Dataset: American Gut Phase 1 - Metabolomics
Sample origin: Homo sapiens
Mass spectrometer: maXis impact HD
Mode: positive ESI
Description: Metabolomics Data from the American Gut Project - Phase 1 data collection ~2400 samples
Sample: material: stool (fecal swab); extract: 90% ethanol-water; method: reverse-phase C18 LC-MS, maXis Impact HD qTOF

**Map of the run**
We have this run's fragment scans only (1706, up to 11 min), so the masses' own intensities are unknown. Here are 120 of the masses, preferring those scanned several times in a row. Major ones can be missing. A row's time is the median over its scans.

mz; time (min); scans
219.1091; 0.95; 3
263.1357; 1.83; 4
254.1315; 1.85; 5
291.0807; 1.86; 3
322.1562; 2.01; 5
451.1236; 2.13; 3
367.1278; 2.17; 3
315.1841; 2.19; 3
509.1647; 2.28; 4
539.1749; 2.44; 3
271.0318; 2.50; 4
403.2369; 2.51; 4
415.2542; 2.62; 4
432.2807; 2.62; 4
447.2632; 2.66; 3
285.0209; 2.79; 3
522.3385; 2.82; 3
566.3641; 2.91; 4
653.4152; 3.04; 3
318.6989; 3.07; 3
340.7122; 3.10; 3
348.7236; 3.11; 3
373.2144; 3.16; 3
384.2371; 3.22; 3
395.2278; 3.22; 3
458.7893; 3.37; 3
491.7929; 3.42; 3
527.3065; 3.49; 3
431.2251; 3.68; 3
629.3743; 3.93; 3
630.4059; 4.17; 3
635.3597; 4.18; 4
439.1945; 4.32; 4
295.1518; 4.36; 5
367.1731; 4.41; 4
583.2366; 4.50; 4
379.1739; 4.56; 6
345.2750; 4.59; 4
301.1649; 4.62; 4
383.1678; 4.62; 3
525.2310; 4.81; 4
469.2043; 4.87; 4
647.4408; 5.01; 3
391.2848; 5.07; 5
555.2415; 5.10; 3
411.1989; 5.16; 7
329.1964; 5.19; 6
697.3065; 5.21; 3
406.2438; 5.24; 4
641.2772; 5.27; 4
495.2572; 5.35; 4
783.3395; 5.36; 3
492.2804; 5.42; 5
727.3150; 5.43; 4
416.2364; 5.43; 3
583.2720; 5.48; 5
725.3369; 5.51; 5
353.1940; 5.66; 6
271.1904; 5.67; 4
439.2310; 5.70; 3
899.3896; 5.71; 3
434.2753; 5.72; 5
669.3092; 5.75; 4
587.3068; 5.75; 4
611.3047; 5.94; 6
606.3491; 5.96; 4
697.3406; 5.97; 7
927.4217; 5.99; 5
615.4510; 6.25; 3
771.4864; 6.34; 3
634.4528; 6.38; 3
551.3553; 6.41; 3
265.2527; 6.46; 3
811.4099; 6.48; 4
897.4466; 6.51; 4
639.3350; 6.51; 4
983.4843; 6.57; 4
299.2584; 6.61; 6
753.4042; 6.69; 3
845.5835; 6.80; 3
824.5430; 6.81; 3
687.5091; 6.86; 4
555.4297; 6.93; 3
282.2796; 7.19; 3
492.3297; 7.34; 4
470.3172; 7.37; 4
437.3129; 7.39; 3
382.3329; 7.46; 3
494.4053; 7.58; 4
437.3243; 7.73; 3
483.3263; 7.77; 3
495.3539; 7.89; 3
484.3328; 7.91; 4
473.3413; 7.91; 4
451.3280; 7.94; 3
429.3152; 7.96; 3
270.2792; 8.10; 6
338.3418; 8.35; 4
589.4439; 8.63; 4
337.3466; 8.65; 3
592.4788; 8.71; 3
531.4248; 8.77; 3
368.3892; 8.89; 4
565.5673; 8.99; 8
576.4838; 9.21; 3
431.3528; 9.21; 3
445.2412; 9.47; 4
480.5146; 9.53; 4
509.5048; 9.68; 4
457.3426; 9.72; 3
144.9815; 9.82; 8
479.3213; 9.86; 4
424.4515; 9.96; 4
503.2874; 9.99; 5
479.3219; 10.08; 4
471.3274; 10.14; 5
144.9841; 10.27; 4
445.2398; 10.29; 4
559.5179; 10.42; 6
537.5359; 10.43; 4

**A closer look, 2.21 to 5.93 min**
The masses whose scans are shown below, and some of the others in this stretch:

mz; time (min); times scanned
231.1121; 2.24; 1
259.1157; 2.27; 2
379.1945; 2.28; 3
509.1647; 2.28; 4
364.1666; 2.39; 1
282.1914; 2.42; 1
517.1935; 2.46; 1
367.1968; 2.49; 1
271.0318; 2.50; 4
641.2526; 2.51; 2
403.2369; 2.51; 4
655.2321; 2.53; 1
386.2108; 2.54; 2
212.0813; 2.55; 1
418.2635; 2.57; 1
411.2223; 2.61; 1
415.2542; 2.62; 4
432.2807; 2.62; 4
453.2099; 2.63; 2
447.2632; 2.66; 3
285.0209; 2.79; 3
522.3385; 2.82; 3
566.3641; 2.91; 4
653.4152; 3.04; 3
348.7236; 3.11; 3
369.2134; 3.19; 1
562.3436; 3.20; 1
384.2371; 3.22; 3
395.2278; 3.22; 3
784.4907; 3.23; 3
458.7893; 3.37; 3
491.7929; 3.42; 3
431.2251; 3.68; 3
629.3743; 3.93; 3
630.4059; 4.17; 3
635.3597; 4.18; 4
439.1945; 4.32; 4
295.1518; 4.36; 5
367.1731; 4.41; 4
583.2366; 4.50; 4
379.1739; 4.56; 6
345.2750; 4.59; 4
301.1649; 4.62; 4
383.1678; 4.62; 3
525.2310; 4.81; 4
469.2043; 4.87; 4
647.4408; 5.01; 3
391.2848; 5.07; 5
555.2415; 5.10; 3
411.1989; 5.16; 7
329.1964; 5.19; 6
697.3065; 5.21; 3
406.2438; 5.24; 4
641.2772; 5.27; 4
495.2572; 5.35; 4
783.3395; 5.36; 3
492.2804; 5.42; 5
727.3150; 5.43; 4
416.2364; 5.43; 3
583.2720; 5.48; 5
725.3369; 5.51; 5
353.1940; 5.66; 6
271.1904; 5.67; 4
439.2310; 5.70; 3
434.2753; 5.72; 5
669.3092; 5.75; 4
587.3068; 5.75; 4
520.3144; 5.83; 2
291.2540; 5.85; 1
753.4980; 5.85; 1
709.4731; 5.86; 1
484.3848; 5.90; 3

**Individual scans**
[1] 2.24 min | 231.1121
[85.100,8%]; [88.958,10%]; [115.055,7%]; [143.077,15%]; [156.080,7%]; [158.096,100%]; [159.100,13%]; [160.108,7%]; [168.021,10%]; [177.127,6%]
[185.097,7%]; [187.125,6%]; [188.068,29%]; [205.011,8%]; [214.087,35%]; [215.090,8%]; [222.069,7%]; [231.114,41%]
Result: [M+H]+ of C13H14N2O2; best candidate, uncertain: Tetrahydroharman-3-carboxylic acid, CC1NC(C(=O)O)Cc2c1[nH]c1ccccc21. This scan alone may not settle the call.
Peaks: 231.114 precursor | 214.087 C13H12NO2+ | 158.096 C11H12N+ | 156.080 C11H10N+
Structure candidates for C13H14N2O2 [M+H]+, most likely first: Tetrahydroharman-3-carboxylic acid, CC1NC(C(=O)O)Cc2c1[nH]c1ccccc21, p=0.70 | something else, p=0.30

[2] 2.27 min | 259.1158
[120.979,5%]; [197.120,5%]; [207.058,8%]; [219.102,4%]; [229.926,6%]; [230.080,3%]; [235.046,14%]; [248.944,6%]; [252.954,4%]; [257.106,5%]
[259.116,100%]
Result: Tentative composition C15H16NO3+. The selected precursor is its M+1 isotope peak.

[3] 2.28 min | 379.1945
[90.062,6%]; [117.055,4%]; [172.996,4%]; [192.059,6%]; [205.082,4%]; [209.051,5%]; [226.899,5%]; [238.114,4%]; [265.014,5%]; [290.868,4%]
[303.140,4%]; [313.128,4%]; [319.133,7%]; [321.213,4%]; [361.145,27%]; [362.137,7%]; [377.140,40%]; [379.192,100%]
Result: Tentative composition C15H32NaO9+. Another ion of the same compound would help confirm this.

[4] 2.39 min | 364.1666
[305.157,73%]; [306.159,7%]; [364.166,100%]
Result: Tentative composition C21H22N3O3+. This scan alone may not settle the call.

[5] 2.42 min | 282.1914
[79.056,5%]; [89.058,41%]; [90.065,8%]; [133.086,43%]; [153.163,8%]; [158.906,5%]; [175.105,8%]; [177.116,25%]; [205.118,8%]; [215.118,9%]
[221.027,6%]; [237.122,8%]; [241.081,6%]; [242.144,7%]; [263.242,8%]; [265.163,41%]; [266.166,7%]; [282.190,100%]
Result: Ion formula C12H28NO6+; adduct and structure open.

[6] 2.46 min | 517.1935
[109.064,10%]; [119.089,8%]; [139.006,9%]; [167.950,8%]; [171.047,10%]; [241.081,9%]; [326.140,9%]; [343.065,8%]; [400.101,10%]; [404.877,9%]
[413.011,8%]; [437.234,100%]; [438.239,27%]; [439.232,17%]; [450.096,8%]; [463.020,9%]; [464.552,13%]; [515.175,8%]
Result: Tentative composition C18H38NaO13S+. Another ion of the same compound would help confirm this.
Peaks: 437.234 C18H38NaO10+ | 343.065 C9H20NaO10S+ | 171.047 C8H11O2S+ | 139.006 C3H7O4S+ | 119.089 C6H15S+ | 109.064 C7H9O+

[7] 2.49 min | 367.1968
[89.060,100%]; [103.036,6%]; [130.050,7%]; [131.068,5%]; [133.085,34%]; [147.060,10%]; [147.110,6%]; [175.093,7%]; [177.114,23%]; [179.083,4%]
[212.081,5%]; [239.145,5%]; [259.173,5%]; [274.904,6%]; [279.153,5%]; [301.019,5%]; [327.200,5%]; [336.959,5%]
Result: Ion C16H31O9+, likely [M+H]+ of C16H30O9; structure open.
Peaks: 89.060 C4H9O2+

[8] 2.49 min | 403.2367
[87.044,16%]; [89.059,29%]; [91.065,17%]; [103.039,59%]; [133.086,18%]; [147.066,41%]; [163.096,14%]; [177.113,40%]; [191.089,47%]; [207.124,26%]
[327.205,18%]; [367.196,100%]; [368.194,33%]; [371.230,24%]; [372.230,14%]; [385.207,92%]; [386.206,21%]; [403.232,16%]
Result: Likely metal adduct ion.

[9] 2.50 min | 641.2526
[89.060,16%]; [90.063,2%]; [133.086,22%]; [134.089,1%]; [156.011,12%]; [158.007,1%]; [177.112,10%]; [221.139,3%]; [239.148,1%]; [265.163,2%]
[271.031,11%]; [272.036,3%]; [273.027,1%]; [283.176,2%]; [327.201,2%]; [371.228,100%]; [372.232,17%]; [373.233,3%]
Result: Small ions: 89.060 C4H9O2+. Commonly read as 89.060 (polyethylene glycol unit), though other structures fit.

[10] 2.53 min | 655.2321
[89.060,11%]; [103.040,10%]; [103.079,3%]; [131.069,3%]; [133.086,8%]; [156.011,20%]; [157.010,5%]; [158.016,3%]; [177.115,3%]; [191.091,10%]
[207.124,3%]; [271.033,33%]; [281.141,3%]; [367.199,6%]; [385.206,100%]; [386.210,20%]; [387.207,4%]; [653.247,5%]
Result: Small ions: 103.040 C4H7O3+, 89.060 C4H9O2+.

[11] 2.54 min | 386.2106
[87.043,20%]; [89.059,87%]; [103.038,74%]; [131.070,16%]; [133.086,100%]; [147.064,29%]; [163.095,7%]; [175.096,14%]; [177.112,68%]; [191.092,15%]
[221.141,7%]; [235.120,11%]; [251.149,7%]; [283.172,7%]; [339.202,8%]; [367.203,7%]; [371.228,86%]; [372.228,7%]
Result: Likely magnesium adduct ion: MgC13H34N2O9+.

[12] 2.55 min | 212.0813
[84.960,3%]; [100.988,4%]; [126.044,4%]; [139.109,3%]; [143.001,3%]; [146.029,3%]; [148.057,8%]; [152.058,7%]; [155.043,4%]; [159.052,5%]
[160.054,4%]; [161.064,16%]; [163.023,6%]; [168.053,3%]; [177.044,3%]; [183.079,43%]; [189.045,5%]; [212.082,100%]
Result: Tentative composition C12H10N3O+. This scan alone may not settle the call.

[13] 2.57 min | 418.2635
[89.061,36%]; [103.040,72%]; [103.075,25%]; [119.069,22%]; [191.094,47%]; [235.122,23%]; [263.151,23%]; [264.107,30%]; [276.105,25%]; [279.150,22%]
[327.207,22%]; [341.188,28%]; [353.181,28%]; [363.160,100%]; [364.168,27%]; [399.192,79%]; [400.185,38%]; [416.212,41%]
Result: Small ions: 119.069 C5H11O3+.

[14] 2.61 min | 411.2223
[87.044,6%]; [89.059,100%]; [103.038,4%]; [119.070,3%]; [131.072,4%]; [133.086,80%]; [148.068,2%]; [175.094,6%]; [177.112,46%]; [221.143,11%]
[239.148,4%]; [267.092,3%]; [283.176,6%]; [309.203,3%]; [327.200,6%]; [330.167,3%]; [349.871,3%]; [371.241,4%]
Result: Tentative composition C18H35O10+. This scan alone may not settle the call.
Peaks: 327.200 C14H31O8+ | 239.148 C10H23O6+ | 89.059 C4H9O2+ | 87.044 C4H7O2+

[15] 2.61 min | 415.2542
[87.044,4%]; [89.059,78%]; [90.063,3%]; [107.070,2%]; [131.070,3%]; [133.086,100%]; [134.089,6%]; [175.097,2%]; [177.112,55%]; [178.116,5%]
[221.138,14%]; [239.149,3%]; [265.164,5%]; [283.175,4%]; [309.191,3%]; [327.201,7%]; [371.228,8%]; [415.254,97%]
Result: C18H38O10, seen as [M+H]+. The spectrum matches Nonaethylene glycol, OCCOCCOCCOCCOCCOCCOCCOCCOCCO (MSI level 2).
Peaks: 415.254 precursor | 371.228 C16H35O9+ | 327.201 C14H31O8+ | 309.191 C14H29O7+ | 283.175 C12H27O7+ | 265.164 C12H25O6+ | 239.149 C10H23O6+ | 221.138 C10H21O5+ | 175.097 C8H15O4+ | 131.070 C6H11O3+ | 107.070 C4H11O3+ | 89.059 C4H9O2+ | 87.044 C4H7O2+

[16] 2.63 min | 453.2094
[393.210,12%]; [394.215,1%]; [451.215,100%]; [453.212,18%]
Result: Comes out with scan 15, and together they fit one molecule, C18H38O10, as [M+H]+ there and [M+K]+ here. That would make the ion C18H38KO10+.

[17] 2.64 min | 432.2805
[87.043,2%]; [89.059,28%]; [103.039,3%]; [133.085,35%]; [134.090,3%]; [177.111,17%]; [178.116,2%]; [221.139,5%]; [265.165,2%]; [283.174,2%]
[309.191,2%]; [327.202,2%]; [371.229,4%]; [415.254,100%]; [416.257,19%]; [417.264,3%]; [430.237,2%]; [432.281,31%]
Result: Comes out with scan 15, and the two masses fit one molecule, C18H38O10, as [M+H]+ there and [M+NH4]+ here. [M+NH4]+ of C18H38O10, probably Nonaethylene glycol, OCCOCCOCCOCCOCCOCCOCCOCCOCCO. Class: Organooxygen compounds.
Peaks: 432.281 precursor | 415.254 C18H39O10+ | 371.229 C16H35O9+ | 221.139 C10H21O5+ | 89.059 C4H9O2+
Structure candidates for C18H38O10 [M+NH4]+, most likely first: Nonaethylene glycol, OCCOCCOCCOCCOCCOCCOCCOCCOCCO, p=0.87 | something else, p=0.13

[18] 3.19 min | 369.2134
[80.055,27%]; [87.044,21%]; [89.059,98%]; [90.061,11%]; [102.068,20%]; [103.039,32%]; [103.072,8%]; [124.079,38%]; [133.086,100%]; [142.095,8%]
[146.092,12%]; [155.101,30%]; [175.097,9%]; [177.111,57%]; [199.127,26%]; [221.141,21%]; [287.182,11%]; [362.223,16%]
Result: Likely magnesium adduct ion: MgC15H36NO5Cl+.

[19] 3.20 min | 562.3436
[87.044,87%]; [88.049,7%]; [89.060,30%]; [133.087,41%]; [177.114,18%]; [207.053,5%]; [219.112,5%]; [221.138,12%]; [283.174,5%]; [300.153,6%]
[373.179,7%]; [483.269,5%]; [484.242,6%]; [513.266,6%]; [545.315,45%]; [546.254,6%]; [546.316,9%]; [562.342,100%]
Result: Tentative composition C24H52NO13+.
Peaks: 562.342 precursor | 545.315 C24H49O13+ | 283.174 C12H27O7+ | 221.138 C10H21O5+ | 89.060 C4H9O2+ | 87.044 C4H7O2+
Structure candidates, most likely first: O=CCOCCOCCOCCOCCOCCOCCOCCOCCOCCOCCOCCO as [M+NH4]+, p=0.06 | NC(O)COCCOCCOCCOCCOCCOCCOCCOCCOCCOCCOCCO as [M+H]+, p=0.03 | NOCCOCCOCCOCCOCCOCCOCCOCCOCCOCCOCCOCCO as [M+H]+, p=0.03 | something else, p=0.88

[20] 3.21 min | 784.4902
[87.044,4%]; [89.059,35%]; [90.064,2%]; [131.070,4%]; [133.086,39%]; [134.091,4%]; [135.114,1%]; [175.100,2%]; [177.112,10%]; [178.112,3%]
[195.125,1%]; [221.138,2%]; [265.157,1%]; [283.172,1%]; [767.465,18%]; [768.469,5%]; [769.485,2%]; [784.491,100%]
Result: [M+NH4]+ of C34H70O18, probably HO-PEG17-OH, OCCOCCOCCOCCOCCOCCOCCOCCOCCOCCOCCOCCOCCOCCOCCOCCOCCO.
Peaks: 784.491 precursor | 767.465 C34H71O18+ | 221.138 C10H21O5+ | 131.070 C6H11O3+ | 89.059 C4H9O2+ | 87.044 C4H7O2+
Structure candidates for C34H70O18 [M+NH4]+, most likely first: HO-PEG17-OH, OCCOCCOCCOCCOCCOCCOCCOCCOCCOCCOCCOCCOCCOCCOCCOCCOCCO, p=0.80 | something else, p=0.20

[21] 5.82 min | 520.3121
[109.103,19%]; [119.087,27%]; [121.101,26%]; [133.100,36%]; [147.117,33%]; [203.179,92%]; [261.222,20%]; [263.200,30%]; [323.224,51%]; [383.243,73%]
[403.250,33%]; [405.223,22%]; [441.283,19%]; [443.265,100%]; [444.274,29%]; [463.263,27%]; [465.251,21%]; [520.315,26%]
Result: Ion formula C25H46NO10+; adduct and structure open. This scan alone may not settle the call.
Peaks: 520.315 precursor | 443.265 C23H39O8+ | 441.283 C24H41O7+ | 383.243 C21H35O6+ | 323.224 C22H29NO+• | 263.200 C17H27O2+ | 261.222 C18H29O+ | 203.179 C15H23+ | 147.117 C11H15+ | 121.101 C9H13+

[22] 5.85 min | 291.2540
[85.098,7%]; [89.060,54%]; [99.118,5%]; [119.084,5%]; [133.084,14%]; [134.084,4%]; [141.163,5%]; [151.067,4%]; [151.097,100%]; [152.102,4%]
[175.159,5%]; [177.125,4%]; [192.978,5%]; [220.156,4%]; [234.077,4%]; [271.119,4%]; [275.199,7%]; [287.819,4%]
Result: Ion C16H35O4+, likely [M+H]+ of C16H34O4; structure open. Class: Organooxygen compounds. This scan alone may not settle the call.
Peaks: 151.097 C6H15O4+ | 141.163 C10H21+ | 119.084 C9H11+
Structure candidates for C16H34O4 [M+H]+, most likely first: 2-[2-(2-decoxyethoxy)ethoxy]ethanol, CCCCCCCCCCOCCOCCOCCO, p=0.44 | 2-[2-(2-decan-2-yloxyethoxy)ethoxy]ethanol, CCCCCCCCC(C)OCCOCCOCCO, p=0.13 | 2-[2-(2-decan-3-yloxyethoxy)ethoxy]ethanol, CCCCCCCC(CC)OCCOCCOCCO, p=0.04 | something else, p=0.39

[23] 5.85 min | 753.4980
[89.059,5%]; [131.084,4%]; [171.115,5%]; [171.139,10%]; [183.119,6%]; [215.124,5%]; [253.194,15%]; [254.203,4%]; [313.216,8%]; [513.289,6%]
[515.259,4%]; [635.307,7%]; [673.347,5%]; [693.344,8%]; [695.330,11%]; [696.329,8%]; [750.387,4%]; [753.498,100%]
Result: Tentative composition C36H74NaO14+. Another ion of the same compound would help confirm this.

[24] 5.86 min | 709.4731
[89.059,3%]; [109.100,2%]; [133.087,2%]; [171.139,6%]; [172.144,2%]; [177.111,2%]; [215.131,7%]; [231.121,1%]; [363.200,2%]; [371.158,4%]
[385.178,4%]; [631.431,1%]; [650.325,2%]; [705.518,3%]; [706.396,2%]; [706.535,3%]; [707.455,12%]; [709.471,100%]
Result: Tentative composition C34H70NaO13+. Another ion of the same compound would help confirm this.

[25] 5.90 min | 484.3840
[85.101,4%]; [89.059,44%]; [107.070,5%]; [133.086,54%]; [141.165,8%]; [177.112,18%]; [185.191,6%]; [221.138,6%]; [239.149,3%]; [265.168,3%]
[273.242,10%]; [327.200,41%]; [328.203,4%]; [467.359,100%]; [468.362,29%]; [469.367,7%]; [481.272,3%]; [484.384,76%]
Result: [M+NH4]+ of C24H50O8; a weak lead is CCCCCCCCCCOCCOCCOCCOCCOCCOCCOCCO or something close to it.
Peaks: 484.384 precursor | 467.359 C24H51O8+ | 327.200 C14H31O8+ | 221.138 C10H21O5+ | 107.070 C4H11O3+ | 89.059 C4H9O2+

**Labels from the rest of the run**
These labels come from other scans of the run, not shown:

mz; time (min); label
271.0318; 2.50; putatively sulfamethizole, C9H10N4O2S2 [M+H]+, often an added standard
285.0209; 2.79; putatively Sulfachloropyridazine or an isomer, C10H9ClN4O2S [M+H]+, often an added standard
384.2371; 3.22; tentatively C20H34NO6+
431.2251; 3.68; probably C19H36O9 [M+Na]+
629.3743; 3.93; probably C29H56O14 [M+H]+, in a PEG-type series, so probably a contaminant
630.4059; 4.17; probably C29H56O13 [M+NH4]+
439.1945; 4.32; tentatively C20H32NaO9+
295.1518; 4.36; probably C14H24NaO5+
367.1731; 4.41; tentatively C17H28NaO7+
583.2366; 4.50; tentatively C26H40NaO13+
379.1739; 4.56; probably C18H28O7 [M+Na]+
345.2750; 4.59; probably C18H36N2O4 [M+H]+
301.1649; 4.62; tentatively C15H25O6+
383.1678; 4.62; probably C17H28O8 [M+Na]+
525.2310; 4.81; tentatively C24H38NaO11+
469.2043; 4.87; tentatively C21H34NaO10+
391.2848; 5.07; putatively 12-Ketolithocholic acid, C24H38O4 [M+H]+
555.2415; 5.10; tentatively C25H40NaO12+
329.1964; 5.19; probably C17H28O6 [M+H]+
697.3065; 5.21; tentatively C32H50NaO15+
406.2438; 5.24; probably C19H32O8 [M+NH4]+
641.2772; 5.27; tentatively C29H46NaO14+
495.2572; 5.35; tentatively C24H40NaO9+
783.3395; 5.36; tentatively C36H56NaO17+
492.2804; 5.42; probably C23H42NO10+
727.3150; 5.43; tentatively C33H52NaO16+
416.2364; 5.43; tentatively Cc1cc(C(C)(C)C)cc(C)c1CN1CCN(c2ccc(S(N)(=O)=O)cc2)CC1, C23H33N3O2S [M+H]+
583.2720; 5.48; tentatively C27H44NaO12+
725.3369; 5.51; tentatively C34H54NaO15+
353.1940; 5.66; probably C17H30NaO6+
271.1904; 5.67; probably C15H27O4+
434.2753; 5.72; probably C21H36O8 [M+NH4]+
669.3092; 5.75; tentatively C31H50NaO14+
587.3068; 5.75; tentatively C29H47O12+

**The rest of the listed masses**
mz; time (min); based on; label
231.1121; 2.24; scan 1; tentatively Tetrahydroharman-3-carboxylic acid, C13H14N2O2 [M+H]+
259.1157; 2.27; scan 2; perhaps an isotope peak of C15H16NO3+
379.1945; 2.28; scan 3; tentatively C15H32NaO9+
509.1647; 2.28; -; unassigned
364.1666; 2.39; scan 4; tentatively C21H22N3O3+
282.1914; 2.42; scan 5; probably C12H28NO6+
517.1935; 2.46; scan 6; tentatively C18H38NaO13S+
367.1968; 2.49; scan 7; probably C16H30O9 [M+H]+
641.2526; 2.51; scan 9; unassigned
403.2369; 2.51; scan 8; probably a metal adduct ion
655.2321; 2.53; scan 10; unassigned
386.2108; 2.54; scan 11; probably a magnesium adduct ion
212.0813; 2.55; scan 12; tentatively C12H10N3O+
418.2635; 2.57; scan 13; unassigned
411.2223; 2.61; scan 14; tentatively C18H35O10+
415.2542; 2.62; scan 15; putatively Nonaethylene glycol, C18H38O10 [M+H]+, usually a lab contaminant
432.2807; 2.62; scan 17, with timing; probably [M+NH4]+ of the molecule that gives 415.2542 (putatively Nonaethylene glycol), usually a lab contaminant
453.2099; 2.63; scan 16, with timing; probably [M+K]+ of the molecule that gives 415.2542 (putatively Nonaethylene glycol), usually a lab contaminant
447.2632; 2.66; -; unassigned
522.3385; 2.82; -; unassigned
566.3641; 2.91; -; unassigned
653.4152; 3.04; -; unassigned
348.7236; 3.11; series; probably an ethoxylated polymer, in a series 44.026 Da apart in neutral mass
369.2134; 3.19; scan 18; probably a magnesium adduct ion, in a PEG-type series, so probably a contaminant
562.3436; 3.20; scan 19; tentatively C24H52NO13+
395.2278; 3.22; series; probably an ethoxylated polymer, in a series 44.026 Da apart in neutral mass
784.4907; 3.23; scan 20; likely HO-PEG17-OH, C34H70O18 [M+NH4]+, usually a lab contaminant
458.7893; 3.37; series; probably an ethoxylated polymer, in a series 44.026 Da apart in neutral mass
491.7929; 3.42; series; probably an ethoxylated polymer, in a series 44.026 Da apart in neutral mass
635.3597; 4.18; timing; probably [M+Na]+ of the molecule that gives 630.4059 (C29H56O13)
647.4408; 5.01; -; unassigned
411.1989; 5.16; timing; probably [M+Na]+ of the molecule that gives 406.2438 (C19H32O8)
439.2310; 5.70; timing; probably [M+Na]+ of the molecule that gives 434.2753 (C21H36O8)
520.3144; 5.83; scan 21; probably C25H46NO10+
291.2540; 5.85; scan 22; probably C16H34O4 [M+H]+
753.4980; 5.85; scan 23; tentatively C36H74NaO14+
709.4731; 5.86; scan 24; tentatively C34H70NaO13+
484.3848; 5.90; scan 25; tentatively CCCCCCCCCCOCCOCCOCCOCCOCCOCCOCCO or an isomer, C24H50O8 [M+NH4]+, usually a lab contaminant

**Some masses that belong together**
- At 2.62 min, 3 masses probably come from one molecule, putatively Nonaethylene glycol (C18H38O10), usually a lab contaminant: 415.2542 [M+H]+, 432.2807 [M+NH4]+ and 453.2099 [M+K]+.
- At 4.17 min, 2 masses probably come from one molecule, C29H56O13: 630.4059 [M+NH4]+ and 635.3597 [M+Na]+.
- At 5.24 min, 2 masses probably come from one molecule, C19H32O8: 406.2438 [M+NH4]+ and 411.1989 [M+Na]+.
- At 5.72 min, 2 masses probably come from one molecule, C21H36O8: 434.2753 [M+NH4]+ and 439.2310 [M+Na]+.